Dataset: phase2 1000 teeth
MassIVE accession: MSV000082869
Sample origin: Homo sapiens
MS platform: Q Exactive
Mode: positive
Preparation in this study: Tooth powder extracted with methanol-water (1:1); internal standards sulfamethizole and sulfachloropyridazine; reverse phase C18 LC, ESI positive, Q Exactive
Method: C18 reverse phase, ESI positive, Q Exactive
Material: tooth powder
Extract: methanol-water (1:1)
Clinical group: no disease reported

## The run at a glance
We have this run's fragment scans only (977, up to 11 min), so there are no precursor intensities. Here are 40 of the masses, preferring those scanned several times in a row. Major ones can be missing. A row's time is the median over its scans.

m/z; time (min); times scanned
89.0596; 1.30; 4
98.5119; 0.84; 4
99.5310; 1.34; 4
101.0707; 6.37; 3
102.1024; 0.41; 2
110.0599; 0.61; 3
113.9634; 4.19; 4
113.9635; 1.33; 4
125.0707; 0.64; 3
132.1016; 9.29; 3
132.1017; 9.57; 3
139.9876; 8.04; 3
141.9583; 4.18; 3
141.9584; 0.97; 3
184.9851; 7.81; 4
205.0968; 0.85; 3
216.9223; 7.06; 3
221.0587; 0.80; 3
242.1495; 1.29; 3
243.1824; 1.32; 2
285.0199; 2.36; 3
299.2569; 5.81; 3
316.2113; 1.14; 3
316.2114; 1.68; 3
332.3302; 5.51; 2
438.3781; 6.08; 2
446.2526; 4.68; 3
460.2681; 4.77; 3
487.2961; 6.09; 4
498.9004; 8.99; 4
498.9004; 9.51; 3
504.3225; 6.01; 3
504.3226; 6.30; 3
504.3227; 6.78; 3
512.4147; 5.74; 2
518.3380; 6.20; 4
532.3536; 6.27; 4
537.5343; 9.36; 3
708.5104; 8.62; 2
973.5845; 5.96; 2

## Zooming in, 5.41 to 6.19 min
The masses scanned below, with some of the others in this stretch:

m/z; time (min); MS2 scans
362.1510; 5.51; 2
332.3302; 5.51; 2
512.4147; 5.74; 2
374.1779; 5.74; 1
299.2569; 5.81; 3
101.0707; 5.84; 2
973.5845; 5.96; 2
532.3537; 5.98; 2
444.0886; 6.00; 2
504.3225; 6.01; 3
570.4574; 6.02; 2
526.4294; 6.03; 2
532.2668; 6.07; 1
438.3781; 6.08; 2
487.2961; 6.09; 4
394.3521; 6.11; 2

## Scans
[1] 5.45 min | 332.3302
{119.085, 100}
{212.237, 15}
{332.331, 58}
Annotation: Fragment formulas: 212.237 C14H30N+, 119.085 C9H11+. Ion formula C23H42N+; adduct and structure open. Estimated probability 1.00. Class: Benzene and substituted derivatives.

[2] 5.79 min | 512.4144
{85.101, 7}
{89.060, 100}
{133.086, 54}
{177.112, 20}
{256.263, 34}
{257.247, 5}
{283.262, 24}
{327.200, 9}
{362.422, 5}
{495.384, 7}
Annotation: Fragments: 256.263 C16H34NO+, 177.112 C8H17O4+, 133.086 C6H13O3+, 89.060 C4H9O2+. Ion formula C26H58NO8+; adduct and structure open. Estimated probability 0.99. Class: Organooxygen compounds.

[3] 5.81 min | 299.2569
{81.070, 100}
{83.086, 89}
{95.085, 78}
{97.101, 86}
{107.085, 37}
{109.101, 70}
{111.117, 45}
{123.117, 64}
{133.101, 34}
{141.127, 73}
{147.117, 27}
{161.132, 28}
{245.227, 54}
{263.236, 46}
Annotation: Fragment formulas: 83.086 C6H11+, 81.070 C6H9+. Ion formula C18H35O3+; adduct and structure open. Estimated probability 1.00.

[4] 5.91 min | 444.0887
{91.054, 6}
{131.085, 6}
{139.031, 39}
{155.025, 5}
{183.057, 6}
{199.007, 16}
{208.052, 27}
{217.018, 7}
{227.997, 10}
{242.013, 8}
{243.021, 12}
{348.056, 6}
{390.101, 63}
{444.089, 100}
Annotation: Assigned ions: 390.101 C15H11F3N9O+, 227.997 C8H4ClFN3O2+. Best formula C15H13ClF3N9O2 as [M+H]+; not identified further.

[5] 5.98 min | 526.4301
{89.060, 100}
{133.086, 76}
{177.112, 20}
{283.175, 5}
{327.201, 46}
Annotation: Fragment formulas: 327.201 C14H31O8+, 283.175 C12H27O7+. Ion C27H60NO8+, likely [M+NH4]+ of C27H56O8; structure open. Estimated probability 0.99. Class: Organooxygen compounds.
Ranked candidates for C27H56O8 [M+NH4]+:
- CCCCCCCCCCCCCOCCOCCOCCOCCOCCOCCOCCO 19%
- CCCCCCCCCCCC(C)OCCOCCOCCOCCOCCOCCOCCO (in silico) 10%
- other 71%

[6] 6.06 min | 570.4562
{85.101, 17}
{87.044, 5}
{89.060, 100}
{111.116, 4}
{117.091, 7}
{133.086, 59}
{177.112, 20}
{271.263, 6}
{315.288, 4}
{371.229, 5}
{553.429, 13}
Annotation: Fragment formulas: 177.112 C8H17O4+, 133.086 C6H13O3+, 89.060 C4H9O2+, 85.101 C6H13+. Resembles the [M+NH4]+ spectrum of Polidocanol (CCCCCCCCCCCCOCCOCCOCCOCCOCCOCCOCCOCCOCCO, m/z 600.4681); the precursor differs by -CH2O. That gives C29H60O9 ([M+NH4]+). The formula is firmer than the structure.

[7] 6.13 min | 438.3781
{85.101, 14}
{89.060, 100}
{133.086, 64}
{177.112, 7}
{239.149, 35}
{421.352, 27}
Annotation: Assigned product ions: 421.352 C23H49O6+, 239.149 C10H23O6+, 85.101 C6H13+. Ion C23H52NO6+, likely [M+NH4]+ of C23H48O6; structure open. Estimated probability 0.98. Class: Organooxygen compounds.

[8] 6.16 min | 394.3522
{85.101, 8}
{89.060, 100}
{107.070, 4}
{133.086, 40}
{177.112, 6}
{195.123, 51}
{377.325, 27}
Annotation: Assigned ions: 377.325 C21H45O5+, 195.123 C8H19O5+, 107.070 C4H11O3+, 85.101 C6H13+. Ion C21H48NO5+, likely [M+NH4]+ of C21H44O5; structure open. Estimated probability 0.95. Class: Organooxygen compounds.
Ranked candidates for C21H44O5 [M+NH4]+:
- 2-[2-[2-(2-tridecoxyethoxy)ethoxy]ethoxy]ethanol, CCCCCCCCCCCCCOCCOCCOCCOCCO 13%
- 2-[2-[2-(2-tridecan-7-yloxyethoxy)ethoxy]ethoxy]ethanol, CCCCCCC(CCCCCC)OCCOCCOCCOCCO 6%
- CCCCCCCCCCCC(C)OCCOCCOCCOCCO (in silico) 4%
- other 77%

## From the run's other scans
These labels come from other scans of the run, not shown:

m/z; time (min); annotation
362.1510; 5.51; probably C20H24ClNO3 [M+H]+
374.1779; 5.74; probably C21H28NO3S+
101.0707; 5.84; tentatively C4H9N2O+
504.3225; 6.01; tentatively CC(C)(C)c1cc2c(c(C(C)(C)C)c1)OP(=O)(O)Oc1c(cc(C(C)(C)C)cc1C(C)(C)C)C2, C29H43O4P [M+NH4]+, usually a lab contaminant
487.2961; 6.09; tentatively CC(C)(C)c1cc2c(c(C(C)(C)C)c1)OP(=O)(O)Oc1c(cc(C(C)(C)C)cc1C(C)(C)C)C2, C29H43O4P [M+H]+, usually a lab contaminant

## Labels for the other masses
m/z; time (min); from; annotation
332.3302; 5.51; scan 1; C23H42N+
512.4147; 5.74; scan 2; C26H58NO8+, in a PEG-type series, so probably a contaminant
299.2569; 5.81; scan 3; C18H35O3+
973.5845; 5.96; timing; probably [2M+H]+ of the molecule that gives 504.3225 (C29H43O4P), usually a lab contaminant
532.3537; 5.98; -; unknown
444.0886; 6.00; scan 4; probably C15H13ClF3N9O2 [M+H]+
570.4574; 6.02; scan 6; probably C29H60O9 [M+NH4]+, in a PEG-type series, so probably a contaminant
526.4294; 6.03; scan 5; probably C27H56O8 [M+NH4]+, in a PEG-type series, so probably a contaminant
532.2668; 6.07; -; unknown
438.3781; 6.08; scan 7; probably C23H48O6 [M+NH4]+, in a PEG-type series, so probably a contaminant
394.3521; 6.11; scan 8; probably C21H44O5 [M+NH4]+, in a PEG-type series, so probably a contaminant

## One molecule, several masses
- At 6.01 min, 2 masses probably come from one molecule, tentatively CC(C)(C)c1cc2c(c(C(C)(C)C)c1)OP(=O)(O)Oc1c(cc(C(C)(C)C)cc1C(C)(C)C)C2 (C29H43O4P), usually a lab contaminant: 504.3225 [M+NH4]+ and 973.5845 [2M+H]+.